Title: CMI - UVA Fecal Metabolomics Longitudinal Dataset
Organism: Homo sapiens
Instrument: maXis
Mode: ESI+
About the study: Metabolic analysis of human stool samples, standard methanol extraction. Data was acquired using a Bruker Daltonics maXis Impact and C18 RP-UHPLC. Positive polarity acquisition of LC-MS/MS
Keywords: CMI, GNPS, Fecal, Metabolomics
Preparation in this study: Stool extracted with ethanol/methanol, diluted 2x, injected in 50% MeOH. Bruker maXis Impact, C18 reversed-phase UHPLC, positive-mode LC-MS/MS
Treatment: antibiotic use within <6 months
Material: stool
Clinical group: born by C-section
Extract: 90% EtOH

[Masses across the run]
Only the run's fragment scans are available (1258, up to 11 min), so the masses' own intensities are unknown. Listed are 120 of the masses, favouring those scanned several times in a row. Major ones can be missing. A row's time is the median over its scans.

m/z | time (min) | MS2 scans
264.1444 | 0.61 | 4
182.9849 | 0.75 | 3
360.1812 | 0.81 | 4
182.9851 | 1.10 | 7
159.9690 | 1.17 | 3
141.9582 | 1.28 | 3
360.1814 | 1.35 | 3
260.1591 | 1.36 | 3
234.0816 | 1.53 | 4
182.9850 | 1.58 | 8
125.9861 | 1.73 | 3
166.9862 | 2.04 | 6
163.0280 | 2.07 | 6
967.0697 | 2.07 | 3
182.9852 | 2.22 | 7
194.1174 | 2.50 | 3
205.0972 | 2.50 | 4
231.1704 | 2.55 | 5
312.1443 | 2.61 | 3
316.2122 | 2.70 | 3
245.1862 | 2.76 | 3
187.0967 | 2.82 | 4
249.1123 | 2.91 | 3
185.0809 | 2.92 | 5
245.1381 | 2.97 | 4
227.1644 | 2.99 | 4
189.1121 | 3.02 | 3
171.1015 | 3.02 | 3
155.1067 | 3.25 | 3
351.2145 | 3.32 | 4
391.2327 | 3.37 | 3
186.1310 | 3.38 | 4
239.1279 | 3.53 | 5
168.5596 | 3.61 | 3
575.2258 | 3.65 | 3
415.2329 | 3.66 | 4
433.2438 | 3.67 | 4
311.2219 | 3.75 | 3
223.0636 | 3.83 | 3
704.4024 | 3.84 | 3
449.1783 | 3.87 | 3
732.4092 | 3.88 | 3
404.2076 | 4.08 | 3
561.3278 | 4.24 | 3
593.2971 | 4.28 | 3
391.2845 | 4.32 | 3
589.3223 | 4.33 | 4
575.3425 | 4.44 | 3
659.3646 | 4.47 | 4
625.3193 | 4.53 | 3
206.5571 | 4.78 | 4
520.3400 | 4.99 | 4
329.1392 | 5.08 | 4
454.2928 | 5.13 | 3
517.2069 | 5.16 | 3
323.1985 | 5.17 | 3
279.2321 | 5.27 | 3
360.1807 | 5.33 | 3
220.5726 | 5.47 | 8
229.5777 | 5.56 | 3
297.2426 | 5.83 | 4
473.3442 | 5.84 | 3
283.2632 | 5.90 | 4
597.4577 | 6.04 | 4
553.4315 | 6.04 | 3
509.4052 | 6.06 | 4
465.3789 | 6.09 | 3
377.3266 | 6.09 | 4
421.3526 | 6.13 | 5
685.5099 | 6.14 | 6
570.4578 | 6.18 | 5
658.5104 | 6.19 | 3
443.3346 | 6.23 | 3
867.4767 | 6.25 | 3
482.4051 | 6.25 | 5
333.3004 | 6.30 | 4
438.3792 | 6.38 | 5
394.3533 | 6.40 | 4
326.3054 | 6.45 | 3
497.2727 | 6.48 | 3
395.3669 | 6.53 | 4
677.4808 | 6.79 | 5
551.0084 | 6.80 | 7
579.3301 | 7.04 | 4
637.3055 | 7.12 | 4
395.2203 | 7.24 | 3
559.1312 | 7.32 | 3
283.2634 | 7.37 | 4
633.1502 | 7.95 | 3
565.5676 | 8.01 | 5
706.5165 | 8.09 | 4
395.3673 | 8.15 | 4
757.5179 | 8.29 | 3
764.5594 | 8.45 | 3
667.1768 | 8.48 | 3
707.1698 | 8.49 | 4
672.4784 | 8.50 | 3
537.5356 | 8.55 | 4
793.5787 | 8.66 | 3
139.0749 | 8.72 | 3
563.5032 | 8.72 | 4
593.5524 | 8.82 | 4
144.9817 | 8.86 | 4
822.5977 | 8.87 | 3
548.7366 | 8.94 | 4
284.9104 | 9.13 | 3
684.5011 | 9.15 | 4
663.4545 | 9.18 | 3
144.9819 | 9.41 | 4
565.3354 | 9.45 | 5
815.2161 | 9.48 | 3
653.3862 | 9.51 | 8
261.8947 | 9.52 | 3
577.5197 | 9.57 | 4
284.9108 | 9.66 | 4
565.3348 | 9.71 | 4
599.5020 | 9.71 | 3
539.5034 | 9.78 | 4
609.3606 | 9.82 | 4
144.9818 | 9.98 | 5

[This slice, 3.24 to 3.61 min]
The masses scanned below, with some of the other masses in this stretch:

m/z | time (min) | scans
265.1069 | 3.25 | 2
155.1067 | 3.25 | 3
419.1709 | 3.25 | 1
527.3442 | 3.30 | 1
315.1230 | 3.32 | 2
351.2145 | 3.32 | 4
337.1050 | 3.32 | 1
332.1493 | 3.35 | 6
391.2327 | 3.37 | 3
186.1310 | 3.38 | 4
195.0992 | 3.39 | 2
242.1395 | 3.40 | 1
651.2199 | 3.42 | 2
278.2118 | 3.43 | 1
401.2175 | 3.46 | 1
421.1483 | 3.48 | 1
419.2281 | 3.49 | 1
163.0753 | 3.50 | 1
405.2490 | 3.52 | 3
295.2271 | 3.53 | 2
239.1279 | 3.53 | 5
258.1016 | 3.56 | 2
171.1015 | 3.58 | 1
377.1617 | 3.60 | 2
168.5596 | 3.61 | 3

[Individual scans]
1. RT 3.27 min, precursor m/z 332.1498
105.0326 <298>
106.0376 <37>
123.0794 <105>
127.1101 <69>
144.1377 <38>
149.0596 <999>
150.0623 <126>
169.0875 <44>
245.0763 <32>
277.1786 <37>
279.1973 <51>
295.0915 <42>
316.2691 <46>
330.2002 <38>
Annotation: Best ion formula, uncertain: C18H22NO5+. Confidence 0.55.
Peaks:
- 105.0326 = C7H5O+
- 123.0794 = C8H11O+
- 149.0596 = C9H9O2+

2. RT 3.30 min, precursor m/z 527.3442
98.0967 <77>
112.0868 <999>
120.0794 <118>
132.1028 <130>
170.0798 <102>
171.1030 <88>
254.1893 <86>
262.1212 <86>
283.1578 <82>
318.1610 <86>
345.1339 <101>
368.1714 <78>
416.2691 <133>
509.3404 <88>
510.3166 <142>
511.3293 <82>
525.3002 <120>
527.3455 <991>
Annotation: Losses from the precursor: NH3 to 510.3166. Small ions: 112.0868 C5H10N3+.

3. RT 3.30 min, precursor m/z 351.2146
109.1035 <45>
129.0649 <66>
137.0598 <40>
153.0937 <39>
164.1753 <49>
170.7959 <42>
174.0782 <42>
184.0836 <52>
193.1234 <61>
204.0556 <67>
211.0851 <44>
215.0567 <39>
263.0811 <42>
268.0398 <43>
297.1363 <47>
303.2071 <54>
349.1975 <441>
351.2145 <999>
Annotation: Best ion formula, uncertain: C18H32NaO5+. This scan alone may not settle the call.

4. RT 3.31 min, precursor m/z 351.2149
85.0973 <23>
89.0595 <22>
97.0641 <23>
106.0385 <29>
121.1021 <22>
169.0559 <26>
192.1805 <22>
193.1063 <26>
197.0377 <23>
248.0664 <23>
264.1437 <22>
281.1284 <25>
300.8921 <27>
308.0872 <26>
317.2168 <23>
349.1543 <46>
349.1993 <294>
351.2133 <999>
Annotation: Best ion formula, uncertain: C18H32NaO5+. This scan alone may not settle the call.

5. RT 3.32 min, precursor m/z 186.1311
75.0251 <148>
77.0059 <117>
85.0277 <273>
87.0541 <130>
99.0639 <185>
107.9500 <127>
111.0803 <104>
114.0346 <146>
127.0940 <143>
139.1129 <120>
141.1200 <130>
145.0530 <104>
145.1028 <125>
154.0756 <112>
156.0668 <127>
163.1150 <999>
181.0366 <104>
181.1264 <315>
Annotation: No annotation.

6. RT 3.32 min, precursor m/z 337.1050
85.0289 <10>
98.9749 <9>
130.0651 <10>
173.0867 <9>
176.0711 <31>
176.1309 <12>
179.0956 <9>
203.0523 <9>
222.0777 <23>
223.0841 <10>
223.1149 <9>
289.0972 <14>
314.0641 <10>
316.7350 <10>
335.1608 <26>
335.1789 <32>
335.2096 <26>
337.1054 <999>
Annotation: Best ion formula, uncertain: C18H18NaO5+. This ion alone may not settle the call.

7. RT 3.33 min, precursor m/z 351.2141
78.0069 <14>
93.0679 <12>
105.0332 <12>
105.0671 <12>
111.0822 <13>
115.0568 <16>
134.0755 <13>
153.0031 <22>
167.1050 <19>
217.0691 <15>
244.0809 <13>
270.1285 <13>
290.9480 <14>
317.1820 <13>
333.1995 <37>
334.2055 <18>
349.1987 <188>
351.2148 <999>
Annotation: Best ion formula, uncertain: C18H32NaO5+. This scan alone may not settle the call.

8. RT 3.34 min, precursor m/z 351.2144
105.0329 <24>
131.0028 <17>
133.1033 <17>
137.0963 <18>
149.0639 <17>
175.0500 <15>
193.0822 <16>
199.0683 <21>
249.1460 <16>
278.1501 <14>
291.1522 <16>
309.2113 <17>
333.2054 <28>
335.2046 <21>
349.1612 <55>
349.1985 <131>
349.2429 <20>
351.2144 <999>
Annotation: Best ion formula, uncertain: C18H32NaO5+. This scan alone may not settle the call.

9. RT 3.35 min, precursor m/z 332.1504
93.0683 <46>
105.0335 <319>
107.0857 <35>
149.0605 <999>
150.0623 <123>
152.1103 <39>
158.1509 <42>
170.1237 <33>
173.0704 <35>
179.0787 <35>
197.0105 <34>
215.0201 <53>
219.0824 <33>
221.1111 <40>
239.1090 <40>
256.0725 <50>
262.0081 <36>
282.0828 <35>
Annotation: Composition C18H22NO5+; not identified further. This scan alone may not settle the call.

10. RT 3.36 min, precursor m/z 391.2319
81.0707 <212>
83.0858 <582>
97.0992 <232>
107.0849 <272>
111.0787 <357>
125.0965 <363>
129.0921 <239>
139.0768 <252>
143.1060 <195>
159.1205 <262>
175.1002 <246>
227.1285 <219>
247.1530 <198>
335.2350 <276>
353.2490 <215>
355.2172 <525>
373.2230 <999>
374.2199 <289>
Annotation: Best ion formula, uncertain: C19H35O8+. This scan alone may not settle the call. Much of the strong signal is not assigned to this ion.

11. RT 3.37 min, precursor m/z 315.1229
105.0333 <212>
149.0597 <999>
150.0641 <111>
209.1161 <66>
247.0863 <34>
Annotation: [M+H]+ of C18H18O5, probably Diethylene glycol dibenzoate, O=C(OCCOCCOC(=O)c1ccccc1)c1ccccc1. Confidence 0.82.
Candidates for C18H18O5 [M+H]+, with the chance of each:
- Diethylene glycol dibenzoate, O=C(OCCOCCOC(=O)c1ccccc1)c1ccccc1: 82%
- none of these: 18%
Peaks:
- 105.0333 = C7H5O+ benzoyl
- 149.0597 = C9H9O2+

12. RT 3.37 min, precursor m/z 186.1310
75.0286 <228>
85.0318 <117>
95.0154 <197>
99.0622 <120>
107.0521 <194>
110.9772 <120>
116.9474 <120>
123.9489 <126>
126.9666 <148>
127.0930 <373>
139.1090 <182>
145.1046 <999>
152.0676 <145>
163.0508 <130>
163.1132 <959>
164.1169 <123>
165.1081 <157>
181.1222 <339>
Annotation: Best ion formula, uncertain: C10H20NS+. Much of the strong signal is not assigned to this ion.

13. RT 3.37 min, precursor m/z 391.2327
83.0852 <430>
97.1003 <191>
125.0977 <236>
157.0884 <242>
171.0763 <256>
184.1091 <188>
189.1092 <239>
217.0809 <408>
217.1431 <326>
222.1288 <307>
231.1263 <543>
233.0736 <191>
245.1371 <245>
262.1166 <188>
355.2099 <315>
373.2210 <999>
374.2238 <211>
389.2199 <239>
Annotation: Best ion formula, uncertain: C19H35O8+. This scan alone may not settle the call.

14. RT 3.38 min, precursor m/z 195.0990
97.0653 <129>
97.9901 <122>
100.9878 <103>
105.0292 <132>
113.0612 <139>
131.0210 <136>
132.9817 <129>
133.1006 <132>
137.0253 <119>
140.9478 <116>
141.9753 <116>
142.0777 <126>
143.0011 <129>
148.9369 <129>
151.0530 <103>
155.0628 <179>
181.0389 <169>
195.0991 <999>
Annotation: Composition C9H16NaO3+; not identified further. This ion alone may not settle the call.

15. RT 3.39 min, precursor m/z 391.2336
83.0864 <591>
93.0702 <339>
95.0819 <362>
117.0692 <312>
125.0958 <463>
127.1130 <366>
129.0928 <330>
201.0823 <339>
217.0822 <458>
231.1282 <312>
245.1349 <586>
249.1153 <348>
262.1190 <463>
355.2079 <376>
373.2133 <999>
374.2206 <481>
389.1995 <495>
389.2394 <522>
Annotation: Best ion formula, uncertain: C19H35O8+. This scan alone may not settle the call. Much of the strong signal is not assigned to this ion.

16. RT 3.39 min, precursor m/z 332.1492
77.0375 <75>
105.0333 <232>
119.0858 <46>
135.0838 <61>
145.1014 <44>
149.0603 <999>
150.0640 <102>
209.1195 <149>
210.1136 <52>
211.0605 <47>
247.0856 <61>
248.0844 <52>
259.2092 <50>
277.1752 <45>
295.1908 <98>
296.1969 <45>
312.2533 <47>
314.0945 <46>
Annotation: Composition C18H22NO5+; not identified further.

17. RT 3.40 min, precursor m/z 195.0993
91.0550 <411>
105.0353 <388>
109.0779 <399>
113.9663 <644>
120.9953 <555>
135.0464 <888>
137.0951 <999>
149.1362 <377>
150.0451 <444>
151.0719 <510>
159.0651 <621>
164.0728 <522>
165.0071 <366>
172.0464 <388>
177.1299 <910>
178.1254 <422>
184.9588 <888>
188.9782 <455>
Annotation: Composition C9H16NaO3+; not identified further. This ion alone may not settle the call. Much of the strong signal is not assigned to this ion.

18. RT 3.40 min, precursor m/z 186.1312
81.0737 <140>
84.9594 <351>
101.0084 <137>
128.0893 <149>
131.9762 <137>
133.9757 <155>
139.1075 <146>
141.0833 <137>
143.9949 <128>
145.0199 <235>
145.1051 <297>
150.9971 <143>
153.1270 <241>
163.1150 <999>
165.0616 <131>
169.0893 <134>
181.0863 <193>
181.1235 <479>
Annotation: Unknown.

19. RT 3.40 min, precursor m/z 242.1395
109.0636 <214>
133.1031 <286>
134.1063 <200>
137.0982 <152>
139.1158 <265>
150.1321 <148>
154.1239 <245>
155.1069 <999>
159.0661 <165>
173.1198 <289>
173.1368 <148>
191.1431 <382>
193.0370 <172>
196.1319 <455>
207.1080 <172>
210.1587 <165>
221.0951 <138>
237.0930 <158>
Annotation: Composition C12H20NO4+; not identified further. This scan alone may not settle the call. Much of the strong signal is not assigned to this ion.

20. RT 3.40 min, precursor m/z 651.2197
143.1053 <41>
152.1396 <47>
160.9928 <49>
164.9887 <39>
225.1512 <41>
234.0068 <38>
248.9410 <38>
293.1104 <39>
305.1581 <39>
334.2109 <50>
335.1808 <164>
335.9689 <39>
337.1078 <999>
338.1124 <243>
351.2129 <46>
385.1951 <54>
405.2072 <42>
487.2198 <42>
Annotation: Composition C36H36NaO10+; not identified further. This ion alone may not settle the call.

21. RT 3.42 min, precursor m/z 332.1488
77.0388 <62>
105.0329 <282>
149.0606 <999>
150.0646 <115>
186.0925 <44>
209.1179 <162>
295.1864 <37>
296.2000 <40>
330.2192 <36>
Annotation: Best ion formula, uncertain: C18H22NO5+. This scan alone may not settle the call.

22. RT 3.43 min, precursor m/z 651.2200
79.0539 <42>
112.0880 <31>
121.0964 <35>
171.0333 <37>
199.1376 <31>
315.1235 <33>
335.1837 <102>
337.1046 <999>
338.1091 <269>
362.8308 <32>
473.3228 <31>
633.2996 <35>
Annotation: Best ion formula, uncertain: C36H36NaO10+. Confidence 0.55.
Peaks:
- 79.0539 = C6H7+
- 335.1837 = C19H27O5+
- 337.1046 = C18H18NaO5+

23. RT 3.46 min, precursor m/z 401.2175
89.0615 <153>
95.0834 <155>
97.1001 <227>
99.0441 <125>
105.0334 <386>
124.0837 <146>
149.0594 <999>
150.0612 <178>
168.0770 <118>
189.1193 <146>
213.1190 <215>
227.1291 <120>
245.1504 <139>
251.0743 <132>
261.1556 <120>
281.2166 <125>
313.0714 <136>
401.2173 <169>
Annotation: Small ions: 99.0441 C5H7O2+.

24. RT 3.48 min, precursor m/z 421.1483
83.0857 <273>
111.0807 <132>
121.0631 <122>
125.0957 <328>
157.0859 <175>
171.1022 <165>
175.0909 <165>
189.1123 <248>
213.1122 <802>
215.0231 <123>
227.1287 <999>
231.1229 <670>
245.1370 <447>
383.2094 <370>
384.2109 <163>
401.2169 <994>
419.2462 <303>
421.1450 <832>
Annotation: Best ion formula, uncertain: C19H26NaO9+. This scan alone may not settle the call.

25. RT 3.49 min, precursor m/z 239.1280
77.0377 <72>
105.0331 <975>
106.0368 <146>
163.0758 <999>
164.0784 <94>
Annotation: Ion C13H19O4+, likely [M+H]+ of C13H18O4; structure open. This scan alone may not settle the call. Confidence 0.93.
Candidates for C13H18O4 [M+H]+, with the chance of each:
- 1-(2-hydroxypropoxy)propan-2-yl benzoate, CC(O)COCC(C)OC(=O)c1ccccc1: 17%
- 1-(1-hydroxypropan-2-yloxy)propan-2-yl benzoate, CC(CO)OCC(C)OC(=O)c1ccccc1: 8%
- 2-(2-hydroxypropoxy)propyl benzoate, CC(O)COC(C)COC(=O)c1ccccc1: 8%
- 3-(3-hydroxypropoxy)propyl benzoate, O=C(OCCCOCCCO)c1ccccc1: 5%
- 2-(1-hydroxypropan-2-yloxy)propyl benzoate, CC(CO)OC(C)COC(=O)c1ccccc1: 4%
- none of these: 58%
Peaks:
- 77.0377 = C6H5+
- 105.0331 = C7H5O+
- 163.0758 = C10H11O2+

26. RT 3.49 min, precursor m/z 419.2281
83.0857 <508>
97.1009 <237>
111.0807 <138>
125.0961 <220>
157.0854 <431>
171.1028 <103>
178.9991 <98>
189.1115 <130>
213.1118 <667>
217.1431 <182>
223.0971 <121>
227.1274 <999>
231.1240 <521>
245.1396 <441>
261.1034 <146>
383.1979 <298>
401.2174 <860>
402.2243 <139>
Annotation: Best ion formula, uncertain: C20H35O9+.
Peaks:
- 83.0857 = C6H11+
- 97.1009 = C7H13+
- 111.0807 = C7H11O+
- 125.0961 = C8H13O+
- 157.0854 = C8H13O3+
- 189.1115 = C9H17O4+
- 213.1118 = C11H17O4+
- 217.1431 = C11H21O4+
- 227.1274 = C12H19O4+
- 402.2243 = C20H34O8+•

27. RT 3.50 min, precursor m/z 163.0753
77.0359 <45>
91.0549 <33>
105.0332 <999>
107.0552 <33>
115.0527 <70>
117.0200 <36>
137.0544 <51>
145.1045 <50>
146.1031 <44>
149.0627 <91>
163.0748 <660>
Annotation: Ion C10H11O2+, likely [M+H]+ of C10H10O2; structure open. This scan alone may not settle the call. Confidence 0.86.
Peaks:
- 105.0332 = C7H5O+
- 163.0748 = C10H11O2+ precursor

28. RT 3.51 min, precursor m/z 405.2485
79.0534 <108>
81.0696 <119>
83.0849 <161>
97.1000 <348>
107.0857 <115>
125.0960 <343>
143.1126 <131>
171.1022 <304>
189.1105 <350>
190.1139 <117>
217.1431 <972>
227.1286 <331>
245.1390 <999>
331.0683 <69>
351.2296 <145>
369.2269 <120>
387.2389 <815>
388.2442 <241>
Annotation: Composition C20H37O8+; not identified further. This scan alone may not settle the call.

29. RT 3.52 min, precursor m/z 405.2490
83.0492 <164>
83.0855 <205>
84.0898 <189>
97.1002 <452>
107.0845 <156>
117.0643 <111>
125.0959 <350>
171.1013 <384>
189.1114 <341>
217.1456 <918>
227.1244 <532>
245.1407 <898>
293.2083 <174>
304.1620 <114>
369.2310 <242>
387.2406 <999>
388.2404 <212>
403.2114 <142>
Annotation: Best ion formula, uncertain: C20H37O8+. This scan alone may not settle the call.

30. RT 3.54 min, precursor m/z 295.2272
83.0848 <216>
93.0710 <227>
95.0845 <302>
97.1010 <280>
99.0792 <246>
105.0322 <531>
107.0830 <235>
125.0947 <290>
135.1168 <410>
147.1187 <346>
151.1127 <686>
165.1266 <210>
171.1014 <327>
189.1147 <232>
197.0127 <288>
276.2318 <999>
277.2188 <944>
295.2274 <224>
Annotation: Composition C18H31O3+; not identified further.

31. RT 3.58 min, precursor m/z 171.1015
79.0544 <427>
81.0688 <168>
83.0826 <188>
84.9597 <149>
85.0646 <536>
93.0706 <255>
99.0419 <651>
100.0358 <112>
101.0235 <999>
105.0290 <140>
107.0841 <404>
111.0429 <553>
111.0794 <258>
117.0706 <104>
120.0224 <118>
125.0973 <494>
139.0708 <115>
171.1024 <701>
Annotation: Composition C9H15O3+; not identified further. This scan alone may not settle the call. Confidence 0.97.
Peaks:
- 79.0544 = C6H7+
- 81.0688 = C6H9+
- 85.0646 = C5H9O+
- 101.0235 = C4H5O3+
- 111.0429 = C6H7O2+
- 111.0794 = C7H11O+
- 117.0706 = C9H9+
- 171.1024 = C9H15O3+ precursor

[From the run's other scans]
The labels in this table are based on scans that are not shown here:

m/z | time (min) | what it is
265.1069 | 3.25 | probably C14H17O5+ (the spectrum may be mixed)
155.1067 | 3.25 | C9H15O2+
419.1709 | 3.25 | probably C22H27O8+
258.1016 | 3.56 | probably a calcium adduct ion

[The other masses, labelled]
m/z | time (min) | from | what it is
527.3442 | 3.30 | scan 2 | unlabelled
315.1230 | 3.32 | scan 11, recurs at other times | likely Diethylene glycol dibenzoate, C18H18O5 [M+H]+, usually a lab contaminant (perhaps background, or a peak's tail)
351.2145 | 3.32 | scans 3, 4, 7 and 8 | tentatively C18H32NaO5+
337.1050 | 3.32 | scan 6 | tentatively C18H18NaO5+
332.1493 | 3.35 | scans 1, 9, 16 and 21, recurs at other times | tentatively C18H22NO5+ (perhaps background, or a peak's tail)
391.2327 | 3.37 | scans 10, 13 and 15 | tentatively C19H35O8+ (the spectrum may be mixed)
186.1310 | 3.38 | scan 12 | tentatively C10H20NS+ (the spectrum may be mixed)
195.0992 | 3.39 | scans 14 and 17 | probably C9H16NaO3+
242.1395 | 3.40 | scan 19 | probably C12H20NO4+ (the spectrum may be mixed)
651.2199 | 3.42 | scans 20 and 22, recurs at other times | probably C36H36NaO10+ (perhaps background, or a peak's tail)
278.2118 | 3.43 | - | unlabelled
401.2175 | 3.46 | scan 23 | unlabelled
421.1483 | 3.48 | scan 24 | tentatively C19H26NaO9+
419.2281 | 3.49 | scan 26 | tentatively C20H35O9+
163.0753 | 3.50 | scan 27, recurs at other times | probably C10H10O2 [M+H]+ (perhaps background, or a peak's tail)
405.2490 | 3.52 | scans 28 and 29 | probably C20H37O8+
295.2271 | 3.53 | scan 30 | probably C18H31O3+
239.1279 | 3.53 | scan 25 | probably C13H18O4 [M+H]+
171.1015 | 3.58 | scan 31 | probably C9H15O3+
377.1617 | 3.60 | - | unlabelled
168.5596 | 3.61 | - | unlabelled